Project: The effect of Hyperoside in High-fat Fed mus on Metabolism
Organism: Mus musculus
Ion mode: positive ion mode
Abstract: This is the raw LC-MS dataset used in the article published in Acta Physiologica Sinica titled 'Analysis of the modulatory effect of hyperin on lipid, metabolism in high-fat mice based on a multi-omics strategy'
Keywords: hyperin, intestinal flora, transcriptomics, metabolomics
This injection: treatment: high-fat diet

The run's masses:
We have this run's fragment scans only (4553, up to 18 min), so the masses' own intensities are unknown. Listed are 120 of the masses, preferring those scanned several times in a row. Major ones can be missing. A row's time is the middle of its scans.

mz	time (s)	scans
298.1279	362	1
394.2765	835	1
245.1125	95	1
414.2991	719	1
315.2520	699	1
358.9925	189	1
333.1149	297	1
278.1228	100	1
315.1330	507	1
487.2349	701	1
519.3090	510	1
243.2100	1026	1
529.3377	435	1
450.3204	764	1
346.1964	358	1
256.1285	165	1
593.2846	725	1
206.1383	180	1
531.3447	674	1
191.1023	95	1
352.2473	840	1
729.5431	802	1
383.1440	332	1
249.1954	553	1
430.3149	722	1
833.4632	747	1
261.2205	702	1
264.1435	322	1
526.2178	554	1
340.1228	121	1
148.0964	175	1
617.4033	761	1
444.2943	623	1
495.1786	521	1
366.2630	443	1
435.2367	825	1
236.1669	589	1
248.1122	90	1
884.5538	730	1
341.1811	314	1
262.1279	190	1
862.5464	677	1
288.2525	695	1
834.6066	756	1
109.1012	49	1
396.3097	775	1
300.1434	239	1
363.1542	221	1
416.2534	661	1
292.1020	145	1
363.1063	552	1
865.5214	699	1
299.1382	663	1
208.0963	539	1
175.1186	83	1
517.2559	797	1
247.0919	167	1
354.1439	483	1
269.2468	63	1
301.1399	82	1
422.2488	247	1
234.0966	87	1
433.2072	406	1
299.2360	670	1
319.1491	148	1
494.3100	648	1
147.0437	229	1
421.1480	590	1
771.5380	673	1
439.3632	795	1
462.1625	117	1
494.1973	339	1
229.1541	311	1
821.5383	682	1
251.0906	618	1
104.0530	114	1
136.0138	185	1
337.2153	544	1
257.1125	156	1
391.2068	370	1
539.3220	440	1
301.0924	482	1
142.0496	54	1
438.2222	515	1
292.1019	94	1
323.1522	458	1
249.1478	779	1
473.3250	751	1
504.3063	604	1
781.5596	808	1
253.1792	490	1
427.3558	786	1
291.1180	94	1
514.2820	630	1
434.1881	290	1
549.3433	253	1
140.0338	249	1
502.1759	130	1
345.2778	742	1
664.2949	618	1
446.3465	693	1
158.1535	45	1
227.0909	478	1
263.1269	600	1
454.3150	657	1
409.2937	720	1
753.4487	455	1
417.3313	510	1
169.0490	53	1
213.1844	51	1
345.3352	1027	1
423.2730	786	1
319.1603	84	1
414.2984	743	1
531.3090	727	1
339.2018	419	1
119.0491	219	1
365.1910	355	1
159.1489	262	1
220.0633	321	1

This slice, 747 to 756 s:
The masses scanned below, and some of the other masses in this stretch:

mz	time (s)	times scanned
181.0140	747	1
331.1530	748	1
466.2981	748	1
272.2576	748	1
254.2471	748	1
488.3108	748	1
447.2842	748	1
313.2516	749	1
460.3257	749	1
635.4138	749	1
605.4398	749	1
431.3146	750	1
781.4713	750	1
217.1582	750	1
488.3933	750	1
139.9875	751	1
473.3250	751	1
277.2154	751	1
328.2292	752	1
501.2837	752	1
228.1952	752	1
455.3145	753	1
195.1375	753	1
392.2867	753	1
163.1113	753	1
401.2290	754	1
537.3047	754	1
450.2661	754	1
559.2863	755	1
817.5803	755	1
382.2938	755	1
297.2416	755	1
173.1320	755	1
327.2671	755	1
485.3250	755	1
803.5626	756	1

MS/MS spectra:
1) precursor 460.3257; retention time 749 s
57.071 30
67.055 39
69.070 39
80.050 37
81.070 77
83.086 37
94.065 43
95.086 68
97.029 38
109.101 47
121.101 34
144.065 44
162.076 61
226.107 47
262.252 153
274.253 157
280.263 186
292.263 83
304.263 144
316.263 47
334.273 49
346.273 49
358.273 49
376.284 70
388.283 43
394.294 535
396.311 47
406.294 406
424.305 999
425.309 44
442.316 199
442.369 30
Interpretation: Ion formula C24H46NO7+; adduct and structure open. Estimated probability 0.96.
Peak formulas, by exact mass: m/z 81.070 C6H9+; m/z 94.065 C6H8N+; m/z 95.086 C7H11+; m/z 109.101 C8H13+; m/z 144.065 C6H10NO3+; m/z 162.076 C6H12NO4+; m/z 226.107 C11H16NO4+; m/z 262.252 C18H32N+ loss of C6H14O7; m/z 280.263 C18H34NO+ loss of C6H12O6; m/z 292.263 C19H34NO+ loss of C5H12O6; m/z 316.263 C21H34NO+; m/z 346.273 C22H36NO2+; m/z 358.273 C23H36NO2+; m/z 376.284 C23H38NO3+; m/z 394.294 C23H40NO4+; m/z 396.311 C23H42NO4+ loss of CH2O2 + H2O; m/z 406.294 C24H40NO4+ loss of 3 H2O; m/z 424.305 C24H42NO5+ loss of 2 H2O; m/z 442.316 C24H44NO6+ loss of H2O

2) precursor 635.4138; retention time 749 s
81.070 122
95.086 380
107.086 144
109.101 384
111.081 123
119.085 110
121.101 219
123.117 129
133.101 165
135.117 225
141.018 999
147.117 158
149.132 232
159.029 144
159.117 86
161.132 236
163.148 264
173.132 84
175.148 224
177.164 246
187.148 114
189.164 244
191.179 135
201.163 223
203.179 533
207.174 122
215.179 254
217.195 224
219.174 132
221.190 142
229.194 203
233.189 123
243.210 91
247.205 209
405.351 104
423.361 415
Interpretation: Likely formula C36H58O9 ([M+H]+, ion C36H59O9+). Estimated probability 0.89.
Peak formulas, by exact mass: m/z 81.070 C6H9+; m/z 95.086 C7H11+; m/z 107.086 C8H11+; m/z 109.101 C8H13+; m/z 111.081 C7H11O+; m/z 119.085 C9H11+; m/z 121.101 C9H13+; m/z 123.117 C9H15+; m/z 133.101 C10H13+; m/z 135.117 C10H15+; m/z 141.018 C6H5O4+; m/z 147.117 C11H15+; m/z 149.132 C11H17+; m/z 159.029 C6H7O5+; m/z 159.117 C12H15+; m/z 161.132 C12H17+; m/z 163.148 C12H19+; m/z 173.132 C13H17+; m/z 175.148 C13H19+; m/z 177.164 C13H21+; m/z 187.148 C14H19+; m/z 189.164 C14H21+; m/z 191.179 C14H23+; m/z 201.163 C15H21+; m/z 203.179 C15H23+; m/z 207.174 C14H23O+; m/z 215.179 C16H23+; m/z 217.195 C16H25+; m/z 219.174 C15H23O+; m/z 221.190 C15H25O+; m/z 229.194 C17H25+; m/z 233.189 C16H25O+; m/z 243.210 C18H27+; m/z 247.205 C17H27O+; m/z 405.351 C30H45+; m/z 423.361 C30H47O+

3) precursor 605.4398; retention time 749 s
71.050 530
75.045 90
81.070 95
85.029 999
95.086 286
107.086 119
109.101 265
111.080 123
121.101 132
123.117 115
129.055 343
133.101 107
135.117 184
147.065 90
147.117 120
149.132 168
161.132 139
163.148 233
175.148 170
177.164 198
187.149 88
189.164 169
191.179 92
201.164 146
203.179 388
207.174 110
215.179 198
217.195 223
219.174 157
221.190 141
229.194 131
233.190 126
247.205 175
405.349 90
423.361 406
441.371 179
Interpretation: Likely formula C36H60O7 ([M+H]+, ion C36H61O7+). Estimated probability 0.71.
Peak formulas, by exact mass: m/z 71.050 C4H7O+; m/z 75.045 C3H7O2+; m/z 81.070 C6H9+; m/z 85.029 C4H5O2+; m/z 95.086 C7H11+; m/z 107.086 C8H11+; m/z 109.101 C8H13+; m/z 111.080 C7H11O+; m/z 121.101 C9H13+; m/z 123.117 C9H15+; m/z 129.055 C6H9O3+; m/z 133.101 C10H13+; m/z 135.117 C10H15+; m/z 147.065 C6H11O4+; m/z 147.117 C11H15+; m/z 149.132 C11H17+; m/z 161.132 C12H17+; m/z 163.148 C12H19+; m/z 175.148 C13H19+; m/z 177.164 C13H21+; m/z 187.149 C14H19+; m/z 189.164 C14H21+; m/z 191.179 C14H23+; m/z 201.164 C15H21+; m/z 203.179 C15H23+; m/z 207.174 C14H23O+; m/z 215.179 C16H23+; m/z 217.195 C16H25+; m/z 219.174 C15H23O+; m/z 221.190 C15H25O+; m/z 229.194 C17H25+; m/z 233.190 C16H25O+; m/z 247.205 C17H27O+; m/z 423.361 C30H47O+ loss of C6H14O6; m/z 441.371 C30H49O2+ loss of C6H12O5

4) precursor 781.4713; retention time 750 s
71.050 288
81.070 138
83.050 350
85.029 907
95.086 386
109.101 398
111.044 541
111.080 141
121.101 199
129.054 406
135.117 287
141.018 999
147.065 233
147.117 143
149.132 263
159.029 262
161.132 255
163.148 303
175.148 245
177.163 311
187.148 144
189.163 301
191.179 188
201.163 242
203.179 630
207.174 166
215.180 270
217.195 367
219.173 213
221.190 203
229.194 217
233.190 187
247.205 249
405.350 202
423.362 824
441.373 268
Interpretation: Likely formula C42H68O13 ([M+H]+, ion C42H69O13+). Estimated probability 0.91.
Peak formulas, by exact mass: m/z 71.050 C4H7O+; m/z 81.070 C6H9+; m/z 83.050 C5H7O+; m/z 85.029 C4H5O2+; m/z 95.086 C7H11+; m/z 109.101 C8H13+; m/z 111.044 C6H7O2+; m/z 111.080 C7H11O+; m/z 121.101 C9H13+; m/z 129.054 C6H9O3+; m/z 135.117 C10H15+; m/z 141.018 C6H5O4+; m/z 147.065 C6H11O4+; m/z 147.117 C11H15+; m/z 149.132 C11H17+; m/z 159.029 C6H7O5+; m/z 161.132 C12H17+; m/z 163.148 C12H19+; m/z 175.148 C13H19+; m/z 177.163 C13H21+; m/z 187.148 C14H19+; m/z 189.163 C14H21+; m/z 191.179 C14H23+; m/z 201.163 C15H21+; m/z 203.179 C15H23+; m/z 207.174 C14H23O+; m/z 215.180 C16H23+; m/z 217.195 C16H25+; m/z 219.173 C15H23O+; m/z 221.190 C15H25O+; m/z 229.194 C17H25+; m/z 233.190 C16H25O+; m/z 247.205 C17H27O+; m/z 405.350 C30H45+; m/z 423.362 C30H47O+; m/z 441.373 C30H49O2+

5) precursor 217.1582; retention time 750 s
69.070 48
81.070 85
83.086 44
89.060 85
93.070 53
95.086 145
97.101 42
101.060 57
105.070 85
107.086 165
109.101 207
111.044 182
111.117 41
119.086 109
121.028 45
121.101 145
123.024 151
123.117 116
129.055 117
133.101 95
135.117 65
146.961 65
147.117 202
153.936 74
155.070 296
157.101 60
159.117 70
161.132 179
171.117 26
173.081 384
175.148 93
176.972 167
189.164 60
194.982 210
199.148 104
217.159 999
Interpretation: Ion formula C15H21O+; adduct and structure open. Estimated probability 0.99.
Peak formulas, by exact mass: m/z 69.070 C5H9+ loss of C10H12O; m/z 81.070 C6H9+ loss of C9H12O; m/z 83.086 C6H11+ loss of C9H10O; m/z 93.070 C7H9+ loss of C8H12O; m/z 95.086 C7H11+ loss of C8H10O; m/z 97.101 C7H13+ loss of C8H8O; m/z 105.070 C8H9+ loss of C7H12O; m/z 107.086 C8H11+ loss of C7H10O; m/z 109.101 C8H13+ loss of C7H8O; m/z 111.117 C8H15+ loss of C7H6O; m/z 119.086 C9H11+ loss of C6H10O; m/z 121.101 C9H13+ loss of C6H8O; m/z 123.117 C9H15+ loss of C6H6O; m/z 133.101 C10H13+ loss of C5H8O; m/z 135.117 C10H15+ loss of C5H6O; m/z 147.117 C11H15+ loss of C4H6O; m/z 157.101 C12H13+ loss of C3H8O; m/z 159.117 C12H15+ loss of C3H6O; m/z 161.132 C12H17+ loss of C3H4O; m/z 171.117 C13H15+ loss of C2H6O; m/z 175.148 C13H19+ loss of C2H2O; m/z 189.164 C14H21+ loss of CO; m/z 199.148 C15H19+ loss of H2O; m/z 217.159 C15H21O+ (precursor)

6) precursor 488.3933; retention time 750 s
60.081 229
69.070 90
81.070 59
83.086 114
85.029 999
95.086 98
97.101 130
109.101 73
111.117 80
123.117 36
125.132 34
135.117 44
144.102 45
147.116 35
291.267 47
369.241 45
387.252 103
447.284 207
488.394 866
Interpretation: Lipid: CAR 20:0;O2 (C27H53NO6, [M+H]+).
Peak formulas, by exact mass: m/z 60.081 C3H10N+; m/z 69.070 C5H9+; m/z 81.070 C6H9+; m/z 83.086 C6H11+; m/z 85.029 C4H5O2+; m/z 95.086 C7H11+; m/z 97.101 C7H13+; m/z 109.101 C8H13+; m/z 111.117 C8H15+; m/z 135.117 C10H15+; m/z 144.102 C7H14NO2+; m/z 488.394 C27H54NO6+ (precursor)

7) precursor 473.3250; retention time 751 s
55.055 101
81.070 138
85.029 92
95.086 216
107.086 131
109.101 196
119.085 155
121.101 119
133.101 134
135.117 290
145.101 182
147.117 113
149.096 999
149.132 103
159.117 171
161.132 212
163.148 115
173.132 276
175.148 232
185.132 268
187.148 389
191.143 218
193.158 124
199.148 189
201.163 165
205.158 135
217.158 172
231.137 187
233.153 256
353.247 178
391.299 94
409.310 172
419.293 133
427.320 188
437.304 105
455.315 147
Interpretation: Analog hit: a known compound | C=C(C)C1CCC2(C(=O)O)CCC3(C)C(CCC4C5(C)CCC(=O)C(C)(C)C5C(O)CC43C)C12 | [M+H]+ | delta +1.9793 | +O -CH2. That gives C29H44O5 ([M+H]+). The link is tentative.
Peak formulas, by exact mass: m/z 81.070 C6H9+; m/z 95.086 C7H11+; m/z 107.086 C8H11+; m/z 109.101 C8H13+; m/z 119.085 C9H11+; m/z 121.101 C9H13+; m/z 133.101 C10H13+; m/z 135.117 C10H15+; m/z 145.101 C11H13+; m/z 147.117 C11H15+; m/z 149.096 C10H13O+; m/z 149.132 C11H17+; m/z 159.117 C12H15+; m/z 161.132 C12H17+; m/z 163.148 C12H19+; m/z 173.132 C13H17+; m/z 175.148 C13H19+; m/z 185.132 C14H17+; m/z 187.148 C14H19+; m/z 191.143 C13H19O+; m/z 193.158 C13H21O+; m/z 199.148 C15H19+; m/z 201.163 C15H21+; m/z 205.158 C14H21O+; m/z 217.158 C15H21O+; m/z 233.153 C15H21O2+; m/z 391.299 C28H39O+; m/z 409.310 C28H41O2+ loss of CH2O2 + H2O; m/z 437.304 C29H41O3+ loss of 2 H2O; m/z 455.315 C29H43O4+ loss of H2O

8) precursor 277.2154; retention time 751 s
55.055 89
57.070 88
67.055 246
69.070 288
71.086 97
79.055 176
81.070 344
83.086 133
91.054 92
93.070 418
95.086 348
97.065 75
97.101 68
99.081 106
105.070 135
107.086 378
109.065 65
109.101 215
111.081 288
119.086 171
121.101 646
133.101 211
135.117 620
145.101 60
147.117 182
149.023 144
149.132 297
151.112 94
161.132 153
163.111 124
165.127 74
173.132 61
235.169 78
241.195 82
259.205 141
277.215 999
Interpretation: Ion formula C18H29O2+; adduct and structure open. Estimated probability 1.00.
Peak formulas, by exact mass: m/z 55.055 C4H7+; m/z 57.070 C4H9+; m/z 67.055 C5H7+; m/z 69.070 C5H9+; m/z 71.086 C5H11+; m/z 79.055 C6H7+ loss of C12H22O2; m/z 81.070 C6H9+ loss of C12H20O2; m/z 83.086 C6H11+ loss of C12H18O2; m/z 91.054 C7H7+ loss of C11H22O2; m/z 93.070 C7H9+ loss of C11H20O2; m/z 95.086 C7H11+ loss of C11H18O2; m/z 97.065 C6H9O+ loss of C12H20O; m/z 97.101 C7H13+ loss of C11H16O2; m/z 99.081 C6H11O+ loss of C12H18O; m/z 105.070 C8H9+ loss of C10H20O2; m/z 107.086 C8H11+ loss of C10H18O2; m/z 109.065 C7H9O+ loss of C11H20O; m/z 109.101 C8H13+ loss of C10H16O2; m/z 111.081 C7H11O+ loss of C11H18O; m/z 119.086 C9H11+ loss of C9H18O2; m/z 121.101 C9H13+ loss of C9H16O2; m/z 133.101 C10H13+ loss of C8H16O2; m/z 135.117 C10H15+ loss of C8H14O2; m/z 145.101 C11H13+ loss of C7H16O2; m/z 147.117 C11H15+ loss of C7H14O2; m/z 149.132 C11H17+ loss of C7H12O2; m/z 151.112 C10H15O+ loss of C8H14O; m/z 161.132 C12H17+ loss of C6H12O2; m/z 163.111 C11H15O+ loss of C7H14O; m/z 165.127 C11H17O+ loss of C7H12O; m/z 173.132 C13H17+ loss of C5H12O2; m/z 235.169 C15H23O2+ loss of C3H6; m/z 241.195 C18H25+ loss of 2 H2O; m/z 259.205 C18H27O+ loss of H2O; m/z 277.215 C18H29O2+ (precursor)

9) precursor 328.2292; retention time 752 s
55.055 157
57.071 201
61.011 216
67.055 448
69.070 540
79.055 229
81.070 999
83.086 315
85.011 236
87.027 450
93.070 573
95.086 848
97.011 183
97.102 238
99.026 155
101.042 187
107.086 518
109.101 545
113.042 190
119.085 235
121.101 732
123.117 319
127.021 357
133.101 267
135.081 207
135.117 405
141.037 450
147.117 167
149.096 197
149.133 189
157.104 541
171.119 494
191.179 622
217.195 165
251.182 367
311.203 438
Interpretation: Ion formula C18H34NO2S+; adduct and structure open. Estimated probability 0.94.
Peak formulas, by exact mass: m/z 55.055 C4H7+; m/z 57.071 C4H9+; m/z 61.011 C2H5S+; m/z 67.055 C5H7+; m/z 69.070 C5H9+; m/z 79.055 C6H7+; m/z 81.070 C6H9+; m/z 83.086 C6H11+; m/z 85.011 C4H5S+; m/z 87.027 C4H7S+; m/z 93.070 C7H9+; m/z 95.086 C7H11+; m/z 97.011 C5H5S+; m/z 97.102 C7H13+; m/z 99.026 C5H7S+; m/z 101.042 C5H9S+; m/z 107.086 C8H11+; m/z 109.101 C8H13+; m/z 113.042 C6H9S+; m/z 119.085 C9H11+; m/z 121.101 C9H13+; m/z 123.117 C9H15+; m/z 127.021 C6H7OS+; m/z 133.101 C10H13+; m/z 135.081 C9H11O+; m/z 135.117 C10H15+ loss of C8H19NO2S; m/z 141.037 C7H9OS+ loss of C11H25NO; m/z 147.117 C11H15+; m/z 149.096 C10H13O+; m/z 149.133 C11H17+ loss of C7H17NO2S; m/z 157.104 C9H17S+ loss of C9H17NO2; m/z 171.119 C10H19S+ loss of C8H15NO2; m/z 191.179 C14H23+ loss of C4H11NO2S; m/z 217.195 C16H25+; m/z 311.203 C18H31O2S+ loss of NH3

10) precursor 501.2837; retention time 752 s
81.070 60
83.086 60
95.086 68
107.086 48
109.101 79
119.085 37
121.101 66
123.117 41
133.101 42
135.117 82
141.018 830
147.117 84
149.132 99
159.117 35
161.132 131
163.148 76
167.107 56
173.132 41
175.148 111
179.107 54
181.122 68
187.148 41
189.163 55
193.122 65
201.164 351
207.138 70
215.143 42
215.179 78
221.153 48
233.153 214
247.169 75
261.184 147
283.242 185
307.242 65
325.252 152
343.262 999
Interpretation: Precursor loses C6H8O6 to 325.252. Candidate ion formulas, none certain: C29H41O7+ 0.90. Under C29H41O7+: assigned ions: 343.262 C23H35O2+, 325.252 C23H33O+, 307.242 C23H31+, 283.242 C21H31+, 261.184 C17H25O2+, 247.169 C16H23O2+, 233.153 C15H21O2+, 221.153 C14H21O2+, 215.179 C16H23+, 215.143 C15H19O+, 207.138 C13H19O2+, 201.164 C15H21+, 193.122 C12H17O2+, 189.163 C14H21+, 187.148 C14H19+, 181.122 C11H17O2+, 179.107 C11H15O2+, 175.148 C13H19+, 173.132 C13H17+, 167.107 C10H15O2+, 163.148 C12H19+, 161.132 C12H17+, 149.132 C11H17+, 147.117 C11H15+, 141.018 C6H5O4+, 135.117 C10H15+, 133.101 C10H13+, 123.117 C9H15+, 121.101 C9H13+, 109.101 C8H13+, 107.086 C8H11+, 95.086 C7H11+, 83.086 C6H11+, 81.070 C6H9+.

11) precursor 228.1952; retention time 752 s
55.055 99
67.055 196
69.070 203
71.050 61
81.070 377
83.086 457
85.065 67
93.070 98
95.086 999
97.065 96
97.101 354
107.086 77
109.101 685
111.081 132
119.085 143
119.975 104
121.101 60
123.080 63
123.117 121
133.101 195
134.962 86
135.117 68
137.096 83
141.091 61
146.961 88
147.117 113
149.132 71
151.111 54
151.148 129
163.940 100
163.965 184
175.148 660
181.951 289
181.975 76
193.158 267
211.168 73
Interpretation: Ion formula C13H26NO2+; adduct and structure open. Estimated probability 1.00. Class: Fatty Acyls.
Peak formulas, by exact mass: m/z 55.055 C4H7+ loss of C9H19NO2; m/z 67.055 C5H7+ loss of C8H19NO2; m/z 69.070 C5H9+ loss of C8H17NO2; m/z 71.050 C4H7O+ loss of C9H19NO; m/z 81.070 C6H9+ loss of C7H17NO2; m/z 83.086 C6H11+ loss of C7H15NO2; m/z 85.065 C5H9O+ loss of C8H17NO; m/z 93.070 C7H9+; m/z 95.086 C7H11+ loss of C6H15NO2; m/z 97.065 C6H9O+ loss of C7H17NO; m/z 97.101 C7H13+ loss of C6H13NO2; m/z 107.086 C8H11+; m/z 109.101 C8H13+ loss of C5H13NO2; m/z 111.081 C7H11O+ loss of C6H15NO; m/z 119.085 C9H11+; m/z 121.101 C9H13+; m/z 123.080 C8H11O+; m/z 123.117 C9H15+ loss of C4H11NO2; m/z 133.101 C10H13+; m/z 135.117 C10H15+; m/z 141.091 C8H13O2+ loss of C5H13N; m/z 147.117 C11H15+; m/z 149.132 C11H17+; m/z 151.111 C10H15O+; m/z 151.148 C11H19+ loss of C2H7NO2; m/z 175.148 C13H19+ loss of 2 H2O + NH3; m/z 193.158 C13H21O+ loss of H2O + NH3; m/z 211.168 C13H23O2+ loss of NH3

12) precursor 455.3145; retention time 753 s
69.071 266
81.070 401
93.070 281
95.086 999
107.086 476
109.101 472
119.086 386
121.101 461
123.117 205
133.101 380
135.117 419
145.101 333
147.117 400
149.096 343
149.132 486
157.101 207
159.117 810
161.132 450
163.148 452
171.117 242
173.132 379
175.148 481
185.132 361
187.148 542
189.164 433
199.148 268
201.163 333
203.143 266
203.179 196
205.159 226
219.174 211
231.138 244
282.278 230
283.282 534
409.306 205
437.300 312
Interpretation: Appears at about the same time as scan 7, and the two masses fit one molecule, C29H44O5, as [M+H]+ there and [M+H-H2O]+ here. The ion is then C29H43O4+.
Peak formulas, by exact mass: m/z 69.071 C5H9+; m/z 81.070 C6H9+; m/z 93.070 C7H9+; m/z 95.086 C7H11+; m/z 107.086 C8H11+; m/z 109.101 C8H13+; m/z 119.086 C9H11+; m/z 121.101 C9H13+; m/z 133.101 C10H13+; m/z 135.117 C10H15+; m/z 145.101 C11H13+; m/z 147.117 C11H15+; m/z 149.132 C11H17+; m/z 157.101 C12H13+; m/z 159.117 C12H15+; m/z 161.132 C12H17+; m/z 163.148 C12H19+; m/z 171.117 C13H15+; m/z 173.132 C13H17+; m/z 175.148 C13H19+; m/z 185.132 C14H17+; m/z 187.148 C14H19+; m/z 189.164 C14H21+; m/z 199.148 C15H19+; m/z 201.163 C15H21+; m/z 203.143 C14H19O+; m/z 203.179 C15H23+; m/z 205.159 C14H21O+; m/z 219.174 C15H23O+; m/z 231.138 C15H19O2+

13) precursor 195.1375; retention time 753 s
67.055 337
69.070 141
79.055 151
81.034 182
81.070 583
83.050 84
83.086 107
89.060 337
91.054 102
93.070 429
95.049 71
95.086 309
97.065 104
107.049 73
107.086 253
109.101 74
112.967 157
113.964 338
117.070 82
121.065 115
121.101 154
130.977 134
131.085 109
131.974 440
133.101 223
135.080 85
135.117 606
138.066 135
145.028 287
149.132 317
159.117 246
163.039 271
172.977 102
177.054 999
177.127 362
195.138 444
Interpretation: Ion formula C12H19O2+; adduct and structure open. Estimated probability 1.00.
Peak formulas, by exact mass: m/z 67.055 C5H7+ loss of C7H12O2; m/z 69.070 C5H9+ loss of C7H10O2; m/z 79.055 C6H7+ loss of C6H12O2; m/z 81.034 C5H5O+ loss of C7H14O; m/z 81.070 C6H9+ loss of C6H10O2; m/z 83.050 C5H7O+ loss of C7H12O; m/z 83.086 C6H11+ loss of C6H8O2; m/z 91.054 C7H7+ loss of C5H12O2; m/z 93.070 C7H9+ loss of C5H10O2; m/z 95.049 C6H7O+ loss of C6H12O; m/z 95.086 C7H11+ loss of C5H8O2; m/z 97.065 C6H9O+ loss of C6H10O; m/z 107.049 C7H7O+ loss of C5H12O; m/z 107.086 C8H11+ loss of C4H8O2; m/z 109.101 C8H13+ loss of C4H6O2; m/z 117.070 C9H9+; m/z 121.065 C8H9O+ loss of C4H10O; m/z 121.101 C9H13+ loss of C3H6O2; m/z 131.085 C10H11+; m/z 133.101 C10H13+ loss of C2H6O2; m/z 135.080 C9H11O+ loss of C3H8O; m/z 135.117 C10H15+ loss of C2H4O2; m/z 149.132 C11H17+ loss of CH2O2; m/z 159.117 C12H15+ loss of 2 H2O; m/z 177.127 C12H17O+ loss of H2O; m/z 195.138 C12H19O2+ (precursor)

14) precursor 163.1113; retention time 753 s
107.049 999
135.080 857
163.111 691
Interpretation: Ion formula C11H15O+; adduct and structure open. Estimated probability 1.00.
Peak formulas, by exact mass: m/z 107.049 C7H7O+ loss of C4H8; m/z 135.080 C9H11O+ loss of C2H4; m/z 163.111 C11H15O+ (precursor)

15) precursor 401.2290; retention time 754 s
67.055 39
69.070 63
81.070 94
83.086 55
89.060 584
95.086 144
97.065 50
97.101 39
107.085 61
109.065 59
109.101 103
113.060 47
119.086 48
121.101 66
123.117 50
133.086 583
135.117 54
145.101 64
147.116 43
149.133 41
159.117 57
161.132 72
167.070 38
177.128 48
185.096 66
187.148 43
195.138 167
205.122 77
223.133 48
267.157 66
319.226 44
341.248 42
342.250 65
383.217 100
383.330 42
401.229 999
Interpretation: Likely formula C22H34O5 ([M+Na]+, ion C22H34NaO5+). Estimated probability 0.93.
Peak formulas, by exact mass: m/z 67.055 C5H7+; m/z 69.070 C5H9+; m/z 81.070 C6H9+; m/z 83.086 C6H11+; m/z 95.086 C7H11+; m/z 97.065 C6H9O+; m/z 97.101 C7H13+; m/z 107.085 C8H11+; m/z 109.065 C7H9O+; m/z 109.101 C8H13+; m/z 113.060 C6H9O2+; m/z 119.086 C9H11+; m/z 121.101 C9H13+; m/z 123.117 C9H15+; m/z 135.117 C10H15+; m/z 145.101 C11H13+; m/z 147.116 C11H15+; m/z 149.133 C11H17+; m/z 159.117 C12H15+; m/z 161.132 C12H17+; m/z 167.070 C9H11O3+; m/z 177.128 C12H17O+; m/z 185.096 C13H13O+; m/z 187.148 C14H19+; m/z 195.138 C12H19O2+; m/z 205.122 C13H17O2+ loss of C9H17NaO3; m/z 223.133 C13H19O3+ loss of C9H15NaO2; m/z 267.157 C13H24NaO4+ loss of C9H10O; m/z 319.226 C20H31O3+ loss of C2H3NaO2; m/z 401.229 C22H34NaO5+ (precursor)

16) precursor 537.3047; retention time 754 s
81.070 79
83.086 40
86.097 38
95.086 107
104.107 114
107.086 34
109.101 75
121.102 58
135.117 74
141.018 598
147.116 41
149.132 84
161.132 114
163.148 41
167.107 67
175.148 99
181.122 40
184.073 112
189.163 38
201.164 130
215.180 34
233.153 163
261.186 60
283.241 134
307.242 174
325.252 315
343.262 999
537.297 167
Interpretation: Ion formula C29H45O9+; adduct and structure open. Estimated probability 0.99. Class: Steroids and steroid derivatives.
Peak formulas, by exact mass: m/z 81.070 C6H9+; m/z 83.086 C6H11+; m/z 95.086 C7H11+; m/z 109.101 C8H13+; m/z 121.102 C9H13+; m/z 135.117 C10H15+; m/z 141.018 C6H5O4+; m/z 147.116 C11H15+; m/z 149.132 C11H17+; m/z 161.132 C12H17+; m/z 163.148 C12H19+; m/z 167.107 C10H15O2+; m/z 175.148 C13H19+; m/z 181.122 C11H17O2+; m/z 201.164 C15H21+; m/z 233.153 C15H21O2+; m/z 261.186 C17H25O2+; m/z 283.241 C21H31+; m/z 307.242 C23H31+; m/z 325.252 C23H33O+; m/z 343.262 C23H35O2+ loss of C6H10O7

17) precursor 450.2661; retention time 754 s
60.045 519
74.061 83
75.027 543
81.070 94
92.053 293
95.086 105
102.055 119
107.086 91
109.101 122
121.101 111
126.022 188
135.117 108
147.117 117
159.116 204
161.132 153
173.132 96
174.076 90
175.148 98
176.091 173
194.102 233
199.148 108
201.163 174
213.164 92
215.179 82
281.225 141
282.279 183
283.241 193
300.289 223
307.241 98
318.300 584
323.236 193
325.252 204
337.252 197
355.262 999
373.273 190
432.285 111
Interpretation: Best ion formula, uncertain: C25H40NO4S+. Estimated probability 0.80.
Peak formulas, by exact mass: m/z 60.045 C2H6NO+; m/z 74.061 C3H8NO+; m/z 75.027 C3H7S+; m/z 81.070 C6H9+; m/z 92.053 C3H10NS+; m/z 95.086 C7H11+; m/z 102.055 C4H8NO2+; m/z 107.086 C8H11+; m/z 109.101 C8H13+; m/z 121.101 C9H13+; m/z 126.022 C2H8NO3S+; m/z 135.117 C10H15+; m/z 147.117 C11H15+; m/z 159.116 C12H15+; m/z 161.132 C12H17+; m/z 173.132 C13H17+; m/z 174.076 C7H12NO4+; m/z 175.148 C13H19+; m/z 176.091 C7H14NO4+; m/z 199.148 C15H19+; m/z 201.163 C15H21+; m/z 213.164 C16H21+; m/z 215.179 C16H23+; m/z 282.279 C18H36NO+ loss of C7H4O3S; m/z 283.241 C21H31+ loss of C4H9NO4S; m/z 307.241 C23H31+; m/z 323.236 C23H31O+; m/z 325.252 C23H33O+ loss of C2H7NO3S; m/z 337.252 C24H33O+; m/z 355.262 C24H35O2+ loss of CH5NO2S; m/z 373.273 C24H37O3+ loss of CH3NOS

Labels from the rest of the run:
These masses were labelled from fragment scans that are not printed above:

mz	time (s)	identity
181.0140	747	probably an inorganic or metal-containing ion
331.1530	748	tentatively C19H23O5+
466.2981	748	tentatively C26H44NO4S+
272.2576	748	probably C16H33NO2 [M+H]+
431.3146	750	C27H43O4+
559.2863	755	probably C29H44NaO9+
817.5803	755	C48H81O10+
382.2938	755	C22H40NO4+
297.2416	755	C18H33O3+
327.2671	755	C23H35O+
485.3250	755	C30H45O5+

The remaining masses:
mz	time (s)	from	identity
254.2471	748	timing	probably [M+H-H2O]+ of the molecule that gives 272.2576 (C16H33NO2)
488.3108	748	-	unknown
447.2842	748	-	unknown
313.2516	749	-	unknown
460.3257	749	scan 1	C24H46NO7+
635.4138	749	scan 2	probably C36H58O9 [M+H]+
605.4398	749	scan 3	probably C36H60O7 [M+H]+
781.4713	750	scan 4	probably C42H68O13 [M+H]+
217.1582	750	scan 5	C15H21O+
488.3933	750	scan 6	CAR 20:0;O2, C27H53NO6 [M+H]+
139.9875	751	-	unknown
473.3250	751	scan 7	probably C29H44O5 [M+H]+
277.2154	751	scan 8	C18H29O2+
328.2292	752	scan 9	C18H34NO2S+
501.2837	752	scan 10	unknown
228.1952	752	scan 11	C13H26NO2+
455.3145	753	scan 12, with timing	probably [M+H-H2O]+ of the molecule that gives 473.3250 (C29H44O5)
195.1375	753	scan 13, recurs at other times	C12H19O2+ (perhaps background, or a peak's tail)
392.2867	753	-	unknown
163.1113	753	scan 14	C11H15O+
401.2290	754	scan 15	probably C22H34O5 [M+Na]+
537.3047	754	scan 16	C29H45O9+
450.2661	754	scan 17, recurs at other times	tentatively C25H40NO4S+ (perhaps background, or a peak's tail)
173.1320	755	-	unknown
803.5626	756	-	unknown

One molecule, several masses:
- At 748 s, 2 masses probably come from one molecule, C16H33NO2: 272.2576 [M+H]+ and 254.2471 [M+H-H2O]+.
- At 751 s, 2 masses probably come from one molecule, C29H44O5: 473.3250 [M+H]+ and 455.3145 [M+H-H2O]+.